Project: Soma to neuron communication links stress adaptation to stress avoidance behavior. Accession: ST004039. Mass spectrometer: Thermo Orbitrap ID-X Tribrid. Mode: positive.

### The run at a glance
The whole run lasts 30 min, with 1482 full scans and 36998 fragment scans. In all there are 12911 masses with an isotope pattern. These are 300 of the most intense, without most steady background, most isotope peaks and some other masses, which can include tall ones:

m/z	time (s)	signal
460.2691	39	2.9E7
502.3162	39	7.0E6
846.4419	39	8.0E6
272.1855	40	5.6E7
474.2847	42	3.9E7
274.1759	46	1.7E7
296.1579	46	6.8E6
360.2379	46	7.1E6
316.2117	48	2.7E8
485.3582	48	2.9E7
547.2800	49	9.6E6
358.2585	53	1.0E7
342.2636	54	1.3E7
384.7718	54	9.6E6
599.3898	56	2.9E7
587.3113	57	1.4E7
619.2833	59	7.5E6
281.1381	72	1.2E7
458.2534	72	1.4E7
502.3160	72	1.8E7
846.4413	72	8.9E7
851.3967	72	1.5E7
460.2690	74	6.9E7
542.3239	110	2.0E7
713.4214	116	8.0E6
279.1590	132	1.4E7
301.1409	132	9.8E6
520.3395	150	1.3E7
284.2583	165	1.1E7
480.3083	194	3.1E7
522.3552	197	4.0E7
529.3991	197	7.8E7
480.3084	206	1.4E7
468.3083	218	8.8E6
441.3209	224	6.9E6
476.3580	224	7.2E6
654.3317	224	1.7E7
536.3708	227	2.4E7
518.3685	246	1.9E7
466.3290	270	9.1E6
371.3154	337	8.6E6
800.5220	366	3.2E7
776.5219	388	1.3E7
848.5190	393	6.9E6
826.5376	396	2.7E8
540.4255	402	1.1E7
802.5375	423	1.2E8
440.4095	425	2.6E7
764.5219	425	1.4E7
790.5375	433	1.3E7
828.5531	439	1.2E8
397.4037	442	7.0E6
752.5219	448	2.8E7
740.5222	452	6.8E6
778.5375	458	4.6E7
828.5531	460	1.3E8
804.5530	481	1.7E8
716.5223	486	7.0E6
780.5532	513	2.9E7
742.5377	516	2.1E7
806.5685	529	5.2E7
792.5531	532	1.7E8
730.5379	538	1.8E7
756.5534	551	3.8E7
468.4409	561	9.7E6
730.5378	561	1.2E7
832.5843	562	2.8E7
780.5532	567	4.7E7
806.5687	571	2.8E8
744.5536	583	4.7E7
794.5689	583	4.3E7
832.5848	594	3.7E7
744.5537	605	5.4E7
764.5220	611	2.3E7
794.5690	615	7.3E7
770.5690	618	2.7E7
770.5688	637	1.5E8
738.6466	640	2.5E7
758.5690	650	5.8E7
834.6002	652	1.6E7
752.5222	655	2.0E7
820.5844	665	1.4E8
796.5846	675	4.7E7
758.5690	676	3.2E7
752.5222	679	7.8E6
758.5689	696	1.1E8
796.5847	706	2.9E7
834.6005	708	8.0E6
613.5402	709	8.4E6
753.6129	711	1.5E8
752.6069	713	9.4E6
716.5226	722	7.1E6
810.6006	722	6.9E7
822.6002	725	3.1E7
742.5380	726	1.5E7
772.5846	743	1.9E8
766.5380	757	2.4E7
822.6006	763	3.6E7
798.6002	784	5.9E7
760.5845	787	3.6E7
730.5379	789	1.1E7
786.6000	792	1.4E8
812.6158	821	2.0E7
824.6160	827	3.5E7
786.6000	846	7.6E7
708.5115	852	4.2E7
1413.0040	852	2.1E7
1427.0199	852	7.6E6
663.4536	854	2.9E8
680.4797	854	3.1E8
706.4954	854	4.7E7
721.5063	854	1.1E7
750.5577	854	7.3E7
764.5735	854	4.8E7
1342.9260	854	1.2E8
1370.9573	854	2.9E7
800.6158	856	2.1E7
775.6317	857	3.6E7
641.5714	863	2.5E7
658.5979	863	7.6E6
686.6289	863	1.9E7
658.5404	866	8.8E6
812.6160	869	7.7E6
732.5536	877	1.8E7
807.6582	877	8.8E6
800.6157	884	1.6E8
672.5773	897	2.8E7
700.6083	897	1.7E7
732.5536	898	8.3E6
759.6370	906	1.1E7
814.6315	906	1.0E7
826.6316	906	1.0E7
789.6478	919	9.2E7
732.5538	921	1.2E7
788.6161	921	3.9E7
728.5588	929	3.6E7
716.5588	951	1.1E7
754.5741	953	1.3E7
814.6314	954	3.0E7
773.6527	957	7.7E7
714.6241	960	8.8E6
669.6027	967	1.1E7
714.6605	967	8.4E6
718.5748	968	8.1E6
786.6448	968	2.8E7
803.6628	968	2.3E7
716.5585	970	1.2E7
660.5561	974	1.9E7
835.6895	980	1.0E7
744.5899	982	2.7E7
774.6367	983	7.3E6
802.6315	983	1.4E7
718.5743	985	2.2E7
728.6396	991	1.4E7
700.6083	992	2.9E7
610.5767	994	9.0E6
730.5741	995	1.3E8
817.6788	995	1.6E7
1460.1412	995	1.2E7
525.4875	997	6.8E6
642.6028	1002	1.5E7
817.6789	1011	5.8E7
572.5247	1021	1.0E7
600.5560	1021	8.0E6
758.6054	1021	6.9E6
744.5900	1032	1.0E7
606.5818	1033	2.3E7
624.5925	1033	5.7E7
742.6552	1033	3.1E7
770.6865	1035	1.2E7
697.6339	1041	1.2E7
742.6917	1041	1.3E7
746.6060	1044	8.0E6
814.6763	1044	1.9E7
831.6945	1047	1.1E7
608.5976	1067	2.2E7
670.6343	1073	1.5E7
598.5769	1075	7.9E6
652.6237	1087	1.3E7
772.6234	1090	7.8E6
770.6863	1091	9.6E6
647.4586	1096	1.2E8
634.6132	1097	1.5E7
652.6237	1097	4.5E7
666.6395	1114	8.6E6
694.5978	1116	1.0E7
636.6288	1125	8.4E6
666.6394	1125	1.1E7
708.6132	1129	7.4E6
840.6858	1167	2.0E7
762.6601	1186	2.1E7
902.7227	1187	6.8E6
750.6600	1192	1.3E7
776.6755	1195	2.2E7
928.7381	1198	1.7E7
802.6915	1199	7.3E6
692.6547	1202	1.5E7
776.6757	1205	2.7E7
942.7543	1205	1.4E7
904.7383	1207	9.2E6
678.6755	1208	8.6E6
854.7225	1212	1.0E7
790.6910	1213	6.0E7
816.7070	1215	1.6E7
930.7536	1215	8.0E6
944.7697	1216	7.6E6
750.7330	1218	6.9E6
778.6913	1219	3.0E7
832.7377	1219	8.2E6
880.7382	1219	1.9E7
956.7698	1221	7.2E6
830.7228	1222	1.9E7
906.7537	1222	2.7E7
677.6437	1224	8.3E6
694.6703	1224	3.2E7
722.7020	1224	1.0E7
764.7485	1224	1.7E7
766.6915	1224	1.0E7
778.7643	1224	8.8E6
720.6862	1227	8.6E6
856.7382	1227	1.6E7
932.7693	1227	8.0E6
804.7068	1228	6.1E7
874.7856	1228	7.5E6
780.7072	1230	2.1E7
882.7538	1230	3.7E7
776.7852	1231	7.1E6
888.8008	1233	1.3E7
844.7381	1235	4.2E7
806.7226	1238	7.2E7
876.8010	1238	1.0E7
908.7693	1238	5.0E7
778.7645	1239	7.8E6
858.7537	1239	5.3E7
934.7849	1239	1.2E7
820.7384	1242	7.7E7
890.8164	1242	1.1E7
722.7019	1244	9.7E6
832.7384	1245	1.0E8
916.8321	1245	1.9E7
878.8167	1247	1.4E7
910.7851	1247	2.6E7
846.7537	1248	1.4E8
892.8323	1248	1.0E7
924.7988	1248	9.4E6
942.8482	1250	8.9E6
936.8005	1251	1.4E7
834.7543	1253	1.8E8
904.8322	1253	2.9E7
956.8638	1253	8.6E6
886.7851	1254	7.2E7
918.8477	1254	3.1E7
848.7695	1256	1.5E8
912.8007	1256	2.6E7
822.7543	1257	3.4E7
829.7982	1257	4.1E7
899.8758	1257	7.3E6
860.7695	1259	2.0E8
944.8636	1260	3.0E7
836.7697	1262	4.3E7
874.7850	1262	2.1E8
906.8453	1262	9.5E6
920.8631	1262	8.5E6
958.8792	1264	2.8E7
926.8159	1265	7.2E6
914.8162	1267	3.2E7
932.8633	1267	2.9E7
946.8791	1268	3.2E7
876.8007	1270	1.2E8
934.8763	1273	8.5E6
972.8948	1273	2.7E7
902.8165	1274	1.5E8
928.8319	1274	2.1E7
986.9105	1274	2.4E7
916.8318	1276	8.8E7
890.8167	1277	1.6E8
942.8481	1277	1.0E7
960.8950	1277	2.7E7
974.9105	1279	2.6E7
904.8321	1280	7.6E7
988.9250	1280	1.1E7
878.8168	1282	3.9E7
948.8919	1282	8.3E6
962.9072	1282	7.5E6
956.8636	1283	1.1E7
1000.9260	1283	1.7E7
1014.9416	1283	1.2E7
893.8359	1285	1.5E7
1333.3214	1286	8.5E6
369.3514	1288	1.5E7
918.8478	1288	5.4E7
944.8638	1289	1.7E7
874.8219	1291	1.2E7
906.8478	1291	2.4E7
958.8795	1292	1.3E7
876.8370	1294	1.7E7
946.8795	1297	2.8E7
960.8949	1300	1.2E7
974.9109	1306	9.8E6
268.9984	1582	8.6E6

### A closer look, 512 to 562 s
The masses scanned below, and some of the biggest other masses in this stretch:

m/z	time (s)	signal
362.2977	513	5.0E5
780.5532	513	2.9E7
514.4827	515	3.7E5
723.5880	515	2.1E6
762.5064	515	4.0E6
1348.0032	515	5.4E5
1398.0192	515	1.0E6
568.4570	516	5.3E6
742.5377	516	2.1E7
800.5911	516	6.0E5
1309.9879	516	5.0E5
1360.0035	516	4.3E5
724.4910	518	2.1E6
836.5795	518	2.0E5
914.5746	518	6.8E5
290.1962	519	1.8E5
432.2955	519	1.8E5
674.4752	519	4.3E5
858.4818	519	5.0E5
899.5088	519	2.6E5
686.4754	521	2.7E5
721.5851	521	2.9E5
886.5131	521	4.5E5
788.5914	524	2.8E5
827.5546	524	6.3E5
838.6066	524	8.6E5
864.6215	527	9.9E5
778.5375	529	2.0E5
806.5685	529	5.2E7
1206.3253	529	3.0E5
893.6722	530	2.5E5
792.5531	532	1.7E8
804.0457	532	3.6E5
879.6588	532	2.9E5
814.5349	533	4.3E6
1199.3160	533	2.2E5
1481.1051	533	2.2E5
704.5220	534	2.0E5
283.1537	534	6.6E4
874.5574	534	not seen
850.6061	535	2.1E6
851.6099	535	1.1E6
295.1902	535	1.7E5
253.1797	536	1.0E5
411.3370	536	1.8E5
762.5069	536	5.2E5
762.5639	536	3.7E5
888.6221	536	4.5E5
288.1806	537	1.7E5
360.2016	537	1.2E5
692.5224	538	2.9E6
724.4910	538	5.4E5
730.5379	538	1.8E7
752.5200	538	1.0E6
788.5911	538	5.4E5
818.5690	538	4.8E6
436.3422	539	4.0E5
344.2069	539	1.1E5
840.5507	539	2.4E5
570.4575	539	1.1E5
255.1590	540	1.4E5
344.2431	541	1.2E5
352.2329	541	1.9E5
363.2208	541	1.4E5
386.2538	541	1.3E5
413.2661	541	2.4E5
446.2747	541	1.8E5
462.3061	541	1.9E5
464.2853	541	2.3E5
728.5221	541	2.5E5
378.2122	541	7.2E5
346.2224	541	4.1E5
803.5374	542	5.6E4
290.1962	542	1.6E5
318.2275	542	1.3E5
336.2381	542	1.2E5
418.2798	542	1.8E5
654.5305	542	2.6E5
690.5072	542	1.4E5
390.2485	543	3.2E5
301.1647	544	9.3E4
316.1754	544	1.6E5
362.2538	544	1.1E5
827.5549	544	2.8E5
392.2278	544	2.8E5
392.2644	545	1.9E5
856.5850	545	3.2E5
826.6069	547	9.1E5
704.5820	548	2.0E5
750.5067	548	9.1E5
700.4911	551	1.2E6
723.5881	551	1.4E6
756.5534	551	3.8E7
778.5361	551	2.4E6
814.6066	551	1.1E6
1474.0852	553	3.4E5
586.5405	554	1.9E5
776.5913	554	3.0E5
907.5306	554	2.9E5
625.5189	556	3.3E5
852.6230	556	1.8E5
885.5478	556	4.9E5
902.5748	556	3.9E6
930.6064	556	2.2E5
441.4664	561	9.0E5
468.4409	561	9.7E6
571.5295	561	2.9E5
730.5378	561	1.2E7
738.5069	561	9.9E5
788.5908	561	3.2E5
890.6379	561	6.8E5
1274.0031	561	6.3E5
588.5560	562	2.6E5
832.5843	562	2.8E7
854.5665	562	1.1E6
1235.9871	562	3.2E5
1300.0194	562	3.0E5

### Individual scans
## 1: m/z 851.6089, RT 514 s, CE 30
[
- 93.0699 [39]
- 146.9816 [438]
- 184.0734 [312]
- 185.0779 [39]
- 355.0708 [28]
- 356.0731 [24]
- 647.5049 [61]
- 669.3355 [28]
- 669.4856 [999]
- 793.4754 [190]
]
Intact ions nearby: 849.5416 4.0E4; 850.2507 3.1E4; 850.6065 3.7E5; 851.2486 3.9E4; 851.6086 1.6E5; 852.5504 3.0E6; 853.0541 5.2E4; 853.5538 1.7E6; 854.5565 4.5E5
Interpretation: Ion formula probably C44H88N2O11P+. This ion alone may not settle the call.

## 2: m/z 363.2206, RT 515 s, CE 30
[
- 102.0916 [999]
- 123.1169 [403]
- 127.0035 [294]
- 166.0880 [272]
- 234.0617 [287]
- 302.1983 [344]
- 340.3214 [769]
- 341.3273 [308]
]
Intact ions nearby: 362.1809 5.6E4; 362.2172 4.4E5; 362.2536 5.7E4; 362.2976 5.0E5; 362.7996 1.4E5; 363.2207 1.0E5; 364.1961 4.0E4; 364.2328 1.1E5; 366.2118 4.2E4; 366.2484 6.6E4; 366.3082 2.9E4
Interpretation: Ion formula probably C17H32NO7+. The selected precursor is its M+1 isotope peak. The spectrum may be mixed.

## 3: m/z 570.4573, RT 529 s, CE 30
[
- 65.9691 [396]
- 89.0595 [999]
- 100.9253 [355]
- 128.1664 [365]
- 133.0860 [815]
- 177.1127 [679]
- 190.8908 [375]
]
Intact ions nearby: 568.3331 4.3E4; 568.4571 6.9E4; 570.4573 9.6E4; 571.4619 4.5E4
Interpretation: Ion formula probably C29H64NO9+. This scan alone may not settle the call.

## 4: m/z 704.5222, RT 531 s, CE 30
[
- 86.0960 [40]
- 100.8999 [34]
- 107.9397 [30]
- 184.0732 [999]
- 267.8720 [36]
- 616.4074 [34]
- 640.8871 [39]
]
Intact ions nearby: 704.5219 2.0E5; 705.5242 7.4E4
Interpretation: Lipid: PC 30:1 (C38H74NO8P, [M+H]+). Sum composition; the individual chains are not resolved.

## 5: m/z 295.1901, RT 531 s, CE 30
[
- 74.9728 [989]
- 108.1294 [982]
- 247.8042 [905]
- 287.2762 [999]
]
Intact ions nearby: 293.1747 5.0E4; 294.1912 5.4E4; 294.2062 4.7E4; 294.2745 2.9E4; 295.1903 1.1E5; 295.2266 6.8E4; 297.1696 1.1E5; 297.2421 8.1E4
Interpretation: Ion formula C17H27O4+; adduct and structure open. This scan alone may not settle the call. Some main peaks are unassigned, so the spectrum may be mixed.

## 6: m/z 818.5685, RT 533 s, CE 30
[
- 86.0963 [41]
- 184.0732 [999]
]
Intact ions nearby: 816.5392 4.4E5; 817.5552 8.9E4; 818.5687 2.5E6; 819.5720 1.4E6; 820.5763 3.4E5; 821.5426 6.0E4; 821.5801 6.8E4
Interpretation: Fragments: 184.0732 C5H15NO4P+, 86.0963 C5H12N+. Ion C47H81NO8P+, likely [M+H]+ of C47H80NO8P; structure open.

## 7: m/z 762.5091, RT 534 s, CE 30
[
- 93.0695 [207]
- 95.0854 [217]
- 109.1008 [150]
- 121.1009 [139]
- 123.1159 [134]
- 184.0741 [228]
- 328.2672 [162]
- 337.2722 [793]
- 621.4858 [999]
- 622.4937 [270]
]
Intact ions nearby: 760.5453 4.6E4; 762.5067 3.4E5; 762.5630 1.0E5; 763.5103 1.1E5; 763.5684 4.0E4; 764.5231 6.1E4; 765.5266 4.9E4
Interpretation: Fragment formulas: 622.4937 C37H69NO4P+, 337.2722 C21H37O3+, 121.1009 C9H13+, 109.1008 C8H13+, 95.0854 C7H11+, 93.0695 C7H9+. Ion formula C43H73NO8P+; adduct and structure open. Likely class: Glycerophospholipids.

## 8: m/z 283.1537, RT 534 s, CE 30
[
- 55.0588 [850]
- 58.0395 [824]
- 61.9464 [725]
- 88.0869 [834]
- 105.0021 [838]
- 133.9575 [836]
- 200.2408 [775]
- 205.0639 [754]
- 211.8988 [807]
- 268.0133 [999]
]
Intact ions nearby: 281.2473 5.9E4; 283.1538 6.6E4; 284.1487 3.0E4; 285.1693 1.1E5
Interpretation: Ion formula probably C15H23O5+. This ion alone may not settle the call. Some main peaks are unassigned, so the spectrum may be mixed.

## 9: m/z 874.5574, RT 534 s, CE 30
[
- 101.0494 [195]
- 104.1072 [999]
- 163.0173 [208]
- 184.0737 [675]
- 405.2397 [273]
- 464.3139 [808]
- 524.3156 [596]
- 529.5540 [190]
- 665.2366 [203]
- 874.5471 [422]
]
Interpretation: Ion formula probably C47H82NNaO10P+. This ion alone may not settle the call.

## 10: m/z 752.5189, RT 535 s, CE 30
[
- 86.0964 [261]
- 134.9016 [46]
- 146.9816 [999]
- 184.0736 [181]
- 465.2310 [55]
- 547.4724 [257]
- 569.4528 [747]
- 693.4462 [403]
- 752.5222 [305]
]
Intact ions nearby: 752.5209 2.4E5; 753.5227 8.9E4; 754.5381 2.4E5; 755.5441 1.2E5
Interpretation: Ion C40H76NNaO8P+, likely [M+Na]+ of C40H76NO8P; structure open. Likely class: Glycerophospholipids.

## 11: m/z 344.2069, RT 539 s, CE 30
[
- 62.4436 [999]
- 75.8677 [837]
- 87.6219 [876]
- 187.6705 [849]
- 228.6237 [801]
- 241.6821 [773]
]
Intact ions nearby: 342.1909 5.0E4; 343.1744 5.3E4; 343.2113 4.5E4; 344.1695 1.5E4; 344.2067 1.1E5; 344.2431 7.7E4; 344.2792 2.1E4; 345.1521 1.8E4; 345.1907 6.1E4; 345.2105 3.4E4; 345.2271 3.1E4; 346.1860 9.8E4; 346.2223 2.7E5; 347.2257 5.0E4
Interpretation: Ion formula probably C17H30NO6+. This ion alone may not settle the call. Some main peaks are unassigned, so the spectrum may be mixed. The spectrum may be mixed.

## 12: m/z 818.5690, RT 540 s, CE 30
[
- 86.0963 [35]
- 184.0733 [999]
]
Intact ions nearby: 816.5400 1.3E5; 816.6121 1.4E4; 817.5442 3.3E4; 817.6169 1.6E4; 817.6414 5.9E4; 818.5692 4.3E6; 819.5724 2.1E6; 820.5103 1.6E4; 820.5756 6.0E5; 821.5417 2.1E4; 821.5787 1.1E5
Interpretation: Ion C47H81NO8P+, likely [M+H]+ of C47H80NO8P; structure open. Likely class: Glycerophospholipids.

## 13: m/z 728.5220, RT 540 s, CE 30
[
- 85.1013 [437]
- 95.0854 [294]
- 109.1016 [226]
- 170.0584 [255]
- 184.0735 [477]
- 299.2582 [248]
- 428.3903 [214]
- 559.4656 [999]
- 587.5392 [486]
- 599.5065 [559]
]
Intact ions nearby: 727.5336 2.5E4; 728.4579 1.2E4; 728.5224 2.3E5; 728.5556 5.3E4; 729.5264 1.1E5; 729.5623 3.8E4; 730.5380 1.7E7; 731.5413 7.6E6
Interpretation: Fragment formulas: 587.5392 C39H71O3+, 184.0735 C5H15NO4P+, 85.1013 C6H13+. Ion formula probably C40H75NO8P+.

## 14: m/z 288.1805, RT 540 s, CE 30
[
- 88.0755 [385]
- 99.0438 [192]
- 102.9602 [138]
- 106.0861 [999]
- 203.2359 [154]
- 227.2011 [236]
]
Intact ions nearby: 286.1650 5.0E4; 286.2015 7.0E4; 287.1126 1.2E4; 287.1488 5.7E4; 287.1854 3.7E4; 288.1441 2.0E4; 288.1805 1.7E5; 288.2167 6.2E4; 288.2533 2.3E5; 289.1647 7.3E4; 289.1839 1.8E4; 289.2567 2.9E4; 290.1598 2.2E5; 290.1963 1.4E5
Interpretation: Ion formula C14H26NO5+; adduct and structure open. This scan alone may not settle the call. The spectrum may be mixed.

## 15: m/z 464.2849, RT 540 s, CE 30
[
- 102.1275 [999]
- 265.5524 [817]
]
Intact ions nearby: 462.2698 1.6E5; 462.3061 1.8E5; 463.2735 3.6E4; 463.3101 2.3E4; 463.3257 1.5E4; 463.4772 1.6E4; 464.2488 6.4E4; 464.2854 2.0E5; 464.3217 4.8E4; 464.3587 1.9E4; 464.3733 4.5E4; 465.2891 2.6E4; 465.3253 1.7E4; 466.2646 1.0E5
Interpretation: Ion formula probably C22H42NO9+. This ion alone may not settle the call.

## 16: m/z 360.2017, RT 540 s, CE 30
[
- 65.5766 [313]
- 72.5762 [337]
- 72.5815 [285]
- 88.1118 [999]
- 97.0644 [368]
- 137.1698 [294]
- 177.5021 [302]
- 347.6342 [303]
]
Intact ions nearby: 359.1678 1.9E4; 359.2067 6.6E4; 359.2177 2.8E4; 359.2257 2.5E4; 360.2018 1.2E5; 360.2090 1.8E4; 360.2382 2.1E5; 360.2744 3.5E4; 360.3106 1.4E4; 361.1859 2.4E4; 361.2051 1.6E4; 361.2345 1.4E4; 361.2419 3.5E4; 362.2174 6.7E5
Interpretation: Ion formula probably C17H30NO7+. This ion alone may not settle the call. Some main peaks are unassigned, so the spectrum may be mixed. The spectrum may be mixed.

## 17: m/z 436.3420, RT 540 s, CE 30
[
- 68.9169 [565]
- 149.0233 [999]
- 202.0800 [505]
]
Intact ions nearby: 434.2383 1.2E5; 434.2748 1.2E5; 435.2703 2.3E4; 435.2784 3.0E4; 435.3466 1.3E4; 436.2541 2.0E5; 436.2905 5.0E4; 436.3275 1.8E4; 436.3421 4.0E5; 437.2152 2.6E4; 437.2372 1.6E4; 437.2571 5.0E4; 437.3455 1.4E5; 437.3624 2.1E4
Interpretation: Ion formula probably C26H46NO4+. Some main peaks are unassigned, so the spectrum may be mixed.

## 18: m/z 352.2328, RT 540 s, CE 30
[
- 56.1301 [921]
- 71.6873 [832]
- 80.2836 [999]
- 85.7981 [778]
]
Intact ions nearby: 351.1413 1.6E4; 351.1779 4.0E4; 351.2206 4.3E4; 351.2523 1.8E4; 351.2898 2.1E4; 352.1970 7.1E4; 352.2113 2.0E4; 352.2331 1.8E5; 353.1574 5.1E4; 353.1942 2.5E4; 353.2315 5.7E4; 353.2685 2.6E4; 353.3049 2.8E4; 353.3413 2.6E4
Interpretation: Ion formula probably C16H34NO7+. This ion alone may not settle the call. Some main peaks are unassigned, so the spectrum may be mixed.

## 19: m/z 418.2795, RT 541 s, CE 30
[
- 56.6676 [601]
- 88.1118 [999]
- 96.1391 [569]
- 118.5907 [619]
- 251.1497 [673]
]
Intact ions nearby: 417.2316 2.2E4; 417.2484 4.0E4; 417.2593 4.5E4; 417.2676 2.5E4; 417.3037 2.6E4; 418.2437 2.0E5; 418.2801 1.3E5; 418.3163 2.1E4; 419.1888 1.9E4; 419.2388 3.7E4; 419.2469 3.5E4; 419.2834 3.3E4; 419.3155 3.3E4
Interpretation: Ion formula probably C21H40NO7+. This scan alone may not settle the call. Some main peaks are unassigned, so the spectrum may be mixed. The spectrum may be mixed.

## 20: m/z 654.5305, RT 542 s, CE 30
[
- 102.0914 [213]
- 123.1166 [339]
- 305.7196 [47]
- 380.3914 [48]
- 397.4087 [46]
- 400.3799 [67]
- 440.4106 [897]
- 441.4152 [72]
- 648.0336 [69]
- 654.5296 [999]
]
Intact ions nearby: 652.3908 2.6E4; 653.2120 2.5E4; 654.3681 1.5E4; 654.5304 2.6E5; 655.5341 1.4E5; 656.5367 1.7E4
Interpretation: Fragments with one fitting formula: 123.1166 C9H15+, 102.0914 C5H12NO+.

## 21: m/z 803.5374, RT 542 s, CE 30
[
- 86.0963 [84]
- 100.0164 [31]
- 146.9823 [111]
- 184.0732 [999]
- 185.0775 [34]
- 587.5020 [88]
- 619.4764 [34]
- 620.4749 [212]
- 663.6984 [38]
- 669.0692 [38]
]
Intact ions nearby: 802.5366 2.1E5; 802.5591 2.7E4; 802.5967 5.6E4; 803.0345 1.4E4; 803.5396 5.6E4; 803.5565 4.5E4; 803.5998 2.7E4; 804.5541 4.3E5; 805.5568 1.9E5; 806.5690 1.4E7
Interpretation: Ion formula C44H78NNaO8P+; adduct and structure open. Likely class: Glycerophospholipids. The selected precursor is its M+1 isotope peak. The spectrum may be mixed.

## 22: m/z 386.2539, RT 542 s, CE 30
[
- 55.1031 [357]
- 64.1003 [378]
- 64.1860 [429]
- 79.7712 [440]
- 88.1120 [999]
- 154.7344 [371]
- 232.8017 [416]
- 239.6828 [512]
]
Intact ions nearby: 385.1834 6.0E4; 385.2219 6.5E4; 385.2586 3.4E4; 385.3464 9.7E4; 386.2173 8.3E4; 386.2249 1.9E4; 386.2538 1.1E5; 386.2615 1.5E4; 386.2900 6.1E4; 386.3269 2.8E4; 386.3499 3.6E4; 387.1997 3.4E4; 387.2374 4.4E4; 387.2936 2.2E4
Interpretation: Ion formula C20H36NO6+; adduct and structure open. This scan alone may not settle the call. Some main peaks are unassigned, so the spectrum may be mixed. The spectrum may be mixed.

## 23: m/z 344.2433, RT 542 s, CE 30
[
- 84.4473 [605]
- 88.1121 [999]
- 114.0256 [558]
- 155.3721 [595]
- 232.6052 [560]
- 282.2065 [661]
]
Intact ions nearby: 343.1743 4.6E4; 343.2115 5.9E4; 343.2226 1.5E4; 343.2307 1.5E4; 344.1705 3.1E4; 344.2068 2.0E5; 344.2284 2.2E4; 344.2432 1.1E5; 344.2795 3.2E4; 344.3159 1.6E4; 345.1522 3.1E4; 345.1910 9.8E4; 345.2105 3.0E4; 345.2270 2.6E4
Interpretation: Peaks explained: 282.2065 C16H28NO3+, 88.1121 C5H14N+. Ion formula probably C18H34NO5+. Some main peaks are unassigned, so the spectrum may be mixed. The spectrum may be mixed.

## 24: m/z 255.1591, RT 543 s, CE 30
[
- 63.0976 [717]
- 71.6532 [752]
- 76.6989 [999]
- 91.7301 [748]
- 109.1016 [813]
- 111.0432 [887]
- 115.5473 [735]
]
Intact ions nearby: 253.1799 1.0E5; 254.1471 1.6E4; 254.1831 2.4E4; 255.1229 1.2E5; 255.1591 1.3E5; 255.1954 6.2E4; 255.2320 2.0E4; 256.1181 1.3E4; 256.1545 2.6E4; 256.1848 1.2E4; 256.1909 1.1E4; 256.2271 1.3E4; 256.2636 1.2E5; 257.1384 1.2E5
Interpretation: Mass differences fit C6H10O4 to 109.1016. Ion formula probably C14H23O4+. This scan alone may not settle the call. Some main peaks are unassigned, so the spectrum may be mixed. The spectrum may be mixed.

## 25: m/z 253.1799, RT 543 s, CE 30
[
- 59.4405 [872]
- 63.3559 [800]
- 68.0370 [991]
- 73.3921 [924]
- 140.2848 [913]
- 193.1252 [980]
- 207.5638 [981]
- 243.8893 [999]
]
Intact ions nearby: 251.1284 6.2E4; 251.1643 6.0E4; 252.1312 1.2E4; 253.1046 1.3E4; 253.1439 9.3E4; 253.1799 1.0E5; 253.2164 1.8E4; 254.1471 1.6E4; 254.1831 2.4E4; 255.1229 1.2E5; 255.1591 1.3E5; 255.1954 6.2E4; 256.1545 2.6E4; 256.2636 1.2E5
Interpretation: Ion formula probably C15H25O3+. This scan alone may not settle the call. Some main peaks are unassigned, so the spectrum may be mixed. The spectrum may be mixed.

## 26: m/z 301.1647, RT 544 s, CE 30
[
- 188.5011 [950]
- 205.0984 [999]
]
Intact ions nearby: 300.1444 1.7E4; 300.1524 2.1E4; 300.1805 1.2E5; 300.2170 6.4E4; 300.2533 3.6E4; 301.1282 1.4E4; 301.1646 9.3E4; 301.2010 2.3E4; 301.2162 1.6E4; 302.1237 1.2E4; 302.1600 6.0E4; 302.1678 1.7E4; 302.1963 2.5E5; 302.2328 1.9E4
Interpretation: Ion formula probably C15H25O6+. This ion alone may not settle the call. Some main peaks are unassigned, so the spectrum may be mixed.

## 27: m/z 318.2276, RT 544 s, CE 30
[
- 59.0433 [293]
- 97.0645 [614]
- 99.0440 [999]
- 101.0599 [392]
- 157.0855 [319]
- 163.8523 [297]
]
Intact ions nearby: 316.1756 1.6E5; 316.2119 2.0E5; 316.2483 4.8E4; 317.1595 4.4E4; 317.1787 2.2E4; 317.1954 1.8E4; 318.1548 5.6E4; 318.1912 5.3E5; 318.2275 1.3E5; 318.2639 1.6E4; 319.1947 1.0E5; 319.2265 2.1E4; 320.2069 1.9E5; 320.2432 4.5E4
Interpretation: Fragments: 101.0599 C5H9O2+, 99.0440 C5H7O2+, 97.0645 C6H9O+. Ion formula probably C16H32NO5+. The spectrum may be mixed.

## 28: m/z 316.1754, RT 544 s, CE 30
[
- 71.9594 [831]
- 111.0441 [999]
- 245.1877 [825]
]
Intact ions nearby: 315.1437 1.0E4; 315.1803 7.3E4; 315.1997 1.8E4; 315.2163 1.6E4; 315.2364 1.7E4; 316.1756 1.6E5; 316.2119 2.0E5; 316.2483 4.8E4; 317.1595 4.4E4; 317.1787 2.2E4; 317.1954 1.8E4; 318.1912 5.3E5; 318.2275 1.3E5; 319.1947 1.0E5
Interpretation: Ion formula probably C15H26NO6+. This scan alone may not settle the call. The spectrum may be mixed.

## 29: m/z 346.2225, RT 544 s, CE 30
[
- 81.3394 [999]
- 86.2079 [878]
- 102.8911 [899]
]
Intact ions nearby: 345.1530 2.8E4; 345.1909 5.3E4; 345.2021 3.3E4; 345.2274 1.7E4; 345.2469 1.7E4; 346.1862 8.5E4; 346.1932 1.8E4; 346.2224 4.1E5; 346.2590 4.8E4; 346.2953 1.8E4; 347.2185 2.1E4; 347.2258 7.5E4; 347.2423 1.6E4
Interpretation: Ion formula probably C17H32NO6+. This scan alone may not settle the call. Some main peaks are unassigned, so the spectrum may be mixed.

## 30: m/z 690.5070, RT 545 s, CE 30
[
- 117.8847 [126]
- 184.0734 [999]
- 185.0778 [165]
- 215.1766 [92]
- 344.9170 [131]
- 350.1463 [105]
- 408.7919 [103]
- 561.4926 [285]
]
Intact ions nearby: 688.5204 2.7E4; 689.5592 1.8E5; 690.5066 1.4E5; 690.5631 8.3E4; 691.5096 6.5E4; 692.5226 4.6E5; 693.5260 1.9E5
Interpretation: Fragments are those of a phosphatidylcholine. Mass fits PC 29:1, C37H72NO8P, as [M+H]+. Sum composition; the individual chains are not resolved.

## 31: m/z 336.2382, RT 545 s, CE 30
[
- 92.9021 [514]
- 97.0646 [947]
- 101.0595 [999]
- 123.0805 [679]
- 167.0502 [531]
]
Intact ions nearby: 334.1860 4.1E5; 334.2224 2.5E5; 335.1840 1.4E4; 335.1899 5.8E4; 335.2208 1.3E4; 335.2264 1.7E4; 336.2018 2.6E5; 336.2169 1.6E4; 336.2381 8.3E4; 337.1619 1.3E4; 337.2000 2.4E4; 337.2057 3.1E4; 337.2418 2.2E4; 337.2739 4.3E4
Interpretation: Ion formula C16H34NO6+; adduct and structure open. This scan alone may not settle the call. The spectrum may be mixed.

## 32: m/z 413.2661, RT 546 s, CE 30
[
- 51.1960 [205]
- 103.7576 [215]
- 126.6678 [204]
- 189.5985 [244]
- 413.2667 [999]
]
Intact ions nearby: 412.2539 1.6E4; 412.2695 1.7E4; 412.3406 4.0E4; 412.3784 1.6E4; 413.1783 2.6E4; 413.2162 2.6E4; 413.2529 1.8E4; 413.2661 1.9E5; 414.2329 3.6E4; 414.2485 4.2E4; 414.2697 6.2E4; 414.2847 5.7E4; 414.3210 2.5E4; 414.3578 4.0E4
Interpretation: Ion formula C24H38NaO4+; adduct and structure open. This scan alone may not settle the call.

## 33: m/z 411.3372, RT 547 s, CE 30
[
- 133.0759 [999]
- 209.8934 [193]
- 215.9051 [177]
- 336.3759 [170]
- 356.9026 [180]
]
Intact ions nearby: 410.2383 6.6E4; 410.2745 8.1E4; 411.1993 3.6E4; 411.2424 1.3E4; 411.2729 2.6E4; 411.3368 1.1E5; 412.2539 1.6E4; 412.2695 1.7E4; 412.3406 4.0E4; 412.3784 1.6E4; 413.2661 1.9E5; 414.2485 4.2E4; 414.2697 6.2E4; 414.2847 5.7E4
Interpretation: Fragments with one fitting formula: 133.0759 C8H9N2+. Candidate ion formulas, none certain: C27H43N2O+, score 0.23.

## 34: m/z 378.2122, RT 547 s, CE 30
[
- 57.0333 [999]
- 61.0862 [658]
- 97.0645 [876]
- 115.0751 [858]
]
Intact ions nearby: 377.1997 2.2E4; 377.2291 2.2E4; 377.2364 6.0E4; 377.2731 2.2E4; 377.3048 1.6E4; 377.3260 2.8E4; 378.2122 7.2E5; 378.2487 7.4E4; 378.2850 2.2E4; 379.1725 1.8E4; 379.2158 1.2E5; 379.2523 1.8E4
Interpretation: Ion C17H32NO8+, likely [M+NH4]+ of C17H28O8; structure open. This scan alone may not settle the call.
Candidates for C17H28O8 [M+NH4]+, with the chance of each: C(OCC(COCC1CO1)(COCC1CO1)COCC1CO1)C1CO1: 0.34; CCC(=O)OCC(COC(=O)CC)(COC(=O)CC)COC(=O)CC: 0.05; none of these: 0.61

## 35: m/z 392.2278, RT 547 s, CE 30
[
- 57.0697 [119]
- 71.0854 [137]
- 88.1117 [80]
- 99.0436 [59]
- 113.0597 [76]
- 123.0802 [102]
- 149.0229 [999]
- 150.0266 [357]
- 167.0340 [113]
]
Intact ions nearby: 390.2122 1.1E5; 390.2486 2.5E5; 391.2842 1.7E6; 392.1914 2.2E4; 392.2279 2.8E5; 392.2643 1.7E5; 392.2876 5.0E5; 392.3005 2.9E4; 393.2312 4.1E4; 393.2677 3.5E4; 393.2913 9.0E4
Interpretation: Ion formula probably C18H34NO8+. This spectrum alone may not be enough to confirm it. The spectrum may be mixed.

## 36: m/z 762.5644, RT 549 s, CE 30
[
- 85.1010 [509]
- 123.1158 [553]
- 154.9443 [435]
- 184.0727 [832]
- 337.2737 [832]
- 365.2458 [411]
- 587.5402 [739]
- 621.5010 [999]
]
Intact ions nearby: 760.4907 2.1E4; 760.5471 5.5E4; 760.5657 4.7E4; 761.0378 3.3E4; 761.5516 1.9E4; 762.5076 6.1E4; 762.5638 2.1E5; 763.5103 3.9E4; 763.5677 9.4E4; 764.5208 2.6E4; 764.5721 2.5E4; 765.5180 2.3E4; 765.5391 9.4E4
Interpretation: A weak lead: PS O-35:1, C41H80NO9P, [M+H]+.

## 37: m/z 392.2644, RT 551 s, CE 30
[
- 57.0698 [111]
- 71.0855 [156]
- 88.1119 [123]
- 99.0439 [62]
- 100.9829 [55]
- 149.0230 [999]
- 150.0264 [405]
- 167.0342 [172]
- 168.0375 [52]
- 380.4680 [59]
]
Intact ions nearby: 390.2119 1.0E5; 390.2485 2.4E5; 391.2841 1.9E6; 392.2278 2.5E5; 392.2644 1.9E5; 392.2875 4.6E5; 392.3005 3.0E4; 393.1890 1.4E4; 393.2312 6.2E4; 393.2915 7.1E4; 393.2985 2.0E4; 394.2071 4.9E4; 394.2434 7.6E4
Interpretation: Ion formula probably C19H38NO7+. This ion alone may not settle the call. The spectrum may be mixed.

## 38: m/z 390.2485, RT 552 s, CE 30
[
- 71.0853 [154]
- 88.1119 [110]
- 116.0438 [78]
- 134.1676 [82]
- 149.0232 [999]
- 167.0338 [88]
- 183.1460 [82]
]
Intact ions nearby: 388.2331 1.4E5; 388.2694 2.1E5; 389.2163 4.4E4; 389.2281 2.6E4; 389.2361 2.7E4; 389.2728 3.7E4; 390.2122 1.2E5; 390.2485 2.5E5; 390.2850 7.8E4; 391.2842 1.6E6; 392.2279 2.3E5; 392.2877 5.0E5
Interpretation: Fragments with one fitting formula: 88.1119 C5H14N+, 71.0853 C5H11+.

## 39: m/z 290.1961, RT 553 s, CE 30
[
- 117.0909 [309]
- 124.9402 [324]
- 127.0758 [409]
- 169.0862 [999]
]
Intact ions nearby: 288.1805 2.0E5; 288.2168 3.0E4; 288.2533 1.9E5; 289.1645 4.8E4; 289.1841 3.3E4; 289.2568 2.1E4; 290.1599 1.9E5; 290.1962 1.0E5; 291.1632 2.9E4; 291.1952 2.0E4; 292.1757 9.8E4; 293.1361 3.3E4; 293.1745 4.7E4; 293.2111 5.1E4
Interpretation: Ion formula probably C14H28NO5+. This scan alone may not settle the call. Some main peaks are unassigned, so the spectrum may be mixed. The spectrum may be mixed.

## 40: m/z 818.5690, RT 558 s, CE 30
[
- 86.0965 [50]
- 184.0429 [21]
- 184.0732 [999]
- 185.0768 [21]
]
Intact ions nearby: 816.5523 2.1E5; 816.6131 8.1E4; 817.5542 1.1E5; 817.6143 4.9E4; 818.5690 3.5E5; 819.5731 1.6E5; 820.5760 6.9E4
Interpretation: Assigned product ions: 184.0732 C5H15NO4P+, 86.0965 C5H12N+. Ion formula C47H81NO8P+; adduct and structure open. Likely class: Glycerophospholipids.

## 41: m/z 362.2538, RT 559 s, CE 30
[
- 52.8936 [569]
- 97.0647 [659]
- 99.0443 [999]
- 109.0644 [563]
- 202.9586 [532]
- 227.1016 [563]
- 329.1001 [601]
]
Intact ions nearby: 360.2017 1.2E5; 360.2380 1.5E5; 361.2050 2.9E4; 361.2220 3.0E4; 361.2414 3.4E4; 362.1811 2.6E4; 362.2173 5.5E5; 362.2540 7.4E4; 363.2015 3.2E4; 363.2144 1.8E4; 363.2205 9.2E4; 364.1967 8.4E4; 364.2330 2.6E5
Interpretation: Ion formula probably C18H36NO6+. This scan alone may not settle the call. Some main peaks are unassigned, so the spectrum may be mixed. The spectrum may be mixed.

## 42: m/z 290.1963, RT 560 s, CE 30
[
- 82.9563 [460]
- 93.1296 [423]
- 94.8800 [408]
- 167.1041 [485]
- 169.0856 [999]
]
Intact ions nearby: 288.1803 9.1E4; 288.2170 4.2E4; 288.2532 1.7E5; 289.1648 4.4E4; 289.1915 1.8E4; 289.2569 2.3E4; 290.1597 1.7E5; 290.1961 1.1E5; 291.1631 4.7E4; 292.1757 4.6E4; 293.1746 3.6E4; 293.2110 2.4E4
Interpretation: Ion formula probably C14H28NO5+. This scan alone may not settle the call. Some main peaks are unassigned, so the spectrum may be mixed. The spectrum may be mixed.

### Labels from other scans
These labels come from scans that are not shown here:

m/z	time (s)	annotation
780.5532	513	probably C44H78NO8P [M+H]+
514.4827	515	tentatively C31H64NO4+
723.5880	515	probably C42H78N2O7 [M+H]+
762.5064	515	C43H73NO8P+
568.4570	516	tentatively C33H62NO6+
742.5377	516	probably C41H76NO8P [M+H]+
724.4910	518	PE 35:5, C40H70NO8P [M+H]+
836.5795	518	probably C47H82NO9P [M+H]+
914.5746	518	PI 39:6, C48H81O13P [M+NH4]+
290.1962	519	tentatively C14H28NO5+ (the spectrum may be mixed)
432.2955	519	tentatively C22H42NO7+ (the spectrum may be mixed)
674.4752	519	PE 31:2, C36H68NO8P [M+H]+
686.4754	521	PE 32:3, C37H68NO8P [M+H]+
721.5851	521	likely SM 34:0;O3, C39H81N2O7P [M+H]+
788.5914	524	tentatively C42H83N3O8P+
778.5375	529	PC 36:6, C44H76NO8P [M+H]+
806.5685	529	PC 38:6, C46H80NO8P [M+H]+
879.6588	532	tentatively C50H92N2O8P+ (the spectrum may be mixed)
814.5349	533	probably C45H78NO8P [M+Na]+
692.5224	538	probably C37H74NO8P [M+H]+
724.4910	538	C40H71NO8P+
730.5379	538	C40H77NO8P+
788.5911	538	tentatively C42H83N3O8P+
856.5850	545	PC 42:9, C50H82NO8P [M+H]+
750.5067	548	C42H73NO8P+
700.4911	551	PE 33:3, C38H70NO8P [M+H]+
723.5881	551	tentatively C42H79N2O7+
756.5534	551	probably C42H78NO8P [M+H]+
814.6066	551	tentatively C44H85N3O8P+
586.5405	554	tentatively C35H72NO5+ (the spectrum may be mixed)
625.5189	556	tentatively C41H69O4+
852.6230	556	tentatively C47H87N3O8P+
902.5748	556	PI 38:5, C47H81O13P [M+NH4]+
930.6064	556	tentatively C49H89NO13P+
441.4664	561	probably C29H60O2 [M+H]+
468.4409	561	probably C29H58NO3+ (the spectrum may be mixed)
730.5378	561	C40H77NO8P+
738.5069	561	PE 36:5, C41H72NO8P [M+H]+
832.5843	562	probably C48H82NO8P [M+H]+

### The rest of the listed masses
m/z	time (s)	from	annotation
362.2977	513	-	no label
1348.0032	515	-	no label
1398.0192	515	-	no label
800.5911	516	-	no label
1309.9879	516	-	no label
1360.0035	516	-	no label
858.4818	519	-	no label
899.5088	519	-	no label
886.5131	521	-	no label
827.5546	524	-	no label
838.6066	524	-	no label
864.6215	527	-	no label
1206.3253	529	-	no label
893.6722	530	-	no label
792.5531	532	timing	probably [M+H]+ of the molecule that gives 814.5349 (C45H78NO8P)
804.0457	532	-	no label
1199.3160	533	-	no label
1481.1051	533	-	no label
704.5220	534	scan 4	PC 30:1, C38H74NO8P [M+H]+
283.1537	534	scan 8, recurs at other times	tentatively C15H23O5+ (the spectrum may be mixed) (perhaps background, or a peak's tail)
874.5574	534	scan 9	tentatively C47H82NNaO10P+ (not in the survey scan, so doubtful)
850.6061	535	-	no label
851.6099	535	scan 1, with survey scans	probably an isotope peak of 850.6061, and not the ion that its scan alone suggests
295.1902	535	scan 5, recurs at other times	probably C17H27O4+ (the spectrum may be mixed) (perhaps background, or a peak's tail)
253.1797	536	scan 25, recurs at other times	tentatively C15H25O3+ (the spectrum may be mixed) (perhaps background, or a peak's tail)
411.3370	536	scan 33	no label
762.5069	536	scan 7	C43H73NO8P+
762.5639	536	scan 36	tentatively PS O-35:1, C41H80NO9P [M+H]+
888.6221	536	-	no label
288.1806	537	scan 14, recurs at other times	probably C14H26NO5+ (the spectrum may be mixed) (perhaps background, or a peak's tail)
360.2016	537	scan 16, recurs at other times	tentatively C17H30NO7+ (the spectrum may be mixed) (perhaps background, or a peak's tail)
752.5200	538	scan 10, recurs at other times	probably C40H76NO8P [M+Na]+ (perhaps background, or a peak's tail)
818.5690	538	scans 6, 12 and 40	probably C47H80NO8P [M+H]+
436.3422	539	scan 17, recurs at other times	tentatively C26H46NO4+ (the spectrum may be mixed) (perhaps background, or a peak's tail)
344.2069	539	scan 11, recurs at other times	tentatively C17H30NO6+ (the spectrum may be mixed) (perhaps background, or a peak's tail)
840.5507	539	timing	probably [M+Na]+ of the molecule that gives 818.5690 (C47H80NO8P)
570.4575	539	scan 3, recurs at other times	tentatively C29H64NO9+ (perhaps background, or a peak's tail)
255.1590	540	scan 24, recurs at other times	tentatively C14H23O4+ (the spectrum may be mixed) (perhaps background, or a peak's tail)
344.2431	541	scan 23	tentatively C18H34NO5+ (the spectrum may be mixed)
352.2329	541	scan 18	tentatively C16H34NO7+ (the spectrum may be mixed)
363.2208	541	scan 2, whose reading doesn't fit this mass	no label
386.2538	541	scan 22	probably C20H36NO6+ (the spectrum may be mixed)
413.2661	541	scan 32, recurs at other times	probably C24H38NaO4+ (perhaps background, or a peak's tail)
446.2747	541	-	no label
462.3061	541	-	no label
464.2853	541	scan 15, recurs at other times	tentatively C22H42NO9+ (perhaps background, or a peak's tail)
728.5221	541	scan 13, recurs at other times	tentatively C40H75NO8P+ (perhaps background, or a peak's tail)
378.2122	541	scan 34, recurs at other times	probably C17H28O8 [M+NH4]+ (perhaps background, or a peak's tail)
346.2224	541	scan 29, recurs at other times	tentatively C17H32NO6+ (the spectrum may be mixed) (perhaps background, or a peak's tail)
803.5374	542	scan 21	perhaps an isotope peak of C44H78NNaO8P+
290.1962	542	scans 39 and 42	tentatively C14H28NO5+ (the spectrum may be mixed)
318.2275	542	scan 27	tentatively C16H32NO5+ (the spectrum may be mixed)
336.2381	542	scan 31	probably C16H34NO6+ (the spectrum may be mixed)
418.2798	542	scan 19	tentatively C21H40NO7+ (the spectrum may be mixed)
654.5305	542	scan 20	no label
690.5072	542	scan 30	PC 29:1, C37H72NO8P [M+H]+
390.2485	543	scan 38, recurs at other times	no label (perhaps background, or a peak's tail)
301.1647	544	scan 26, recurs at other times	tentatively C15H25O6+ (the spectrum may be mixed) (perhaps background, or a peak's tail)
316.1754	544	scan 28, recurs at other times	tentatively C15H26NO6+ (the spectrum may be mixed) (perhaps background, or a peak's tail)
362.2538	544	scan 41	tentatively C18H36NO6+ (the spectrum may be mixed)
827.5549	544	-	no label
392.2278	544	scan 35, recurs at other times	tentatively C18H34NO8+ (the spectrum may be mixed) (perhaps background, or a peak's tail)
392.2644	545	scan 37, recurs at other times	tentatively C19H38NO7+ (the spectrum may be mixed) (perhaps background, or a peak's tail)
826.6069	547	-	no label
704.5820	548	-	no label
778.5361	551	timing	probably [M+Na]+ of the molecule that gives 756.5534 (C42H78NO8P)
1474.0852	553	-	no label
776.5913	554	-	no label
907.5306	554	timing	probably [M+Na]+ of the molecule that gives 902.5748 (PI 38:5)
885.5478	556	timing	probably [M+H]+ of the molecule that gives 902.5748 (PI 38:5)
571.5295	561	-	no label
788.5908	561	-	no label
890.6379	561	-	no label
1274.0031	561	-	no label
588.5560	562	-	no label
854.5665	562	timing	probably [M+Na]+ of the molecule that gives 832.5843 (C48H82NO8P)
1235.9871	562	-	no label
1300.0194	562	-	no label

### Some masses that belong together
- At 533 s, 2 masses probably come from one molecule, C45H78NO8P: 814.5349 [M+Na]+ and 792.5531 [M+H]+.
- At 538 s, 2 masses probably come from one molecule, C47H80NO8P: 818.5690 [M+H]+ and 840.5507 [M+Na]+.
- At 551 s, 2 masses probably come from one molecule, C42H78NO8P: 756.5534 [M+H]+ and 778.5361 [M+Na]+.
- At 556 s, 3 masses probably come from one molecule, PI 38:5 (C47H81O13P): 902.5748 [M+NH4]+, 885.5478 [M+H]+ and 907.5306 [M+Na]+.
- At 562 s, 2 masses probably come from one molecule, C48H82NO8P: 832.5843 [M+H]+ and 854.5665 [M+Na]+.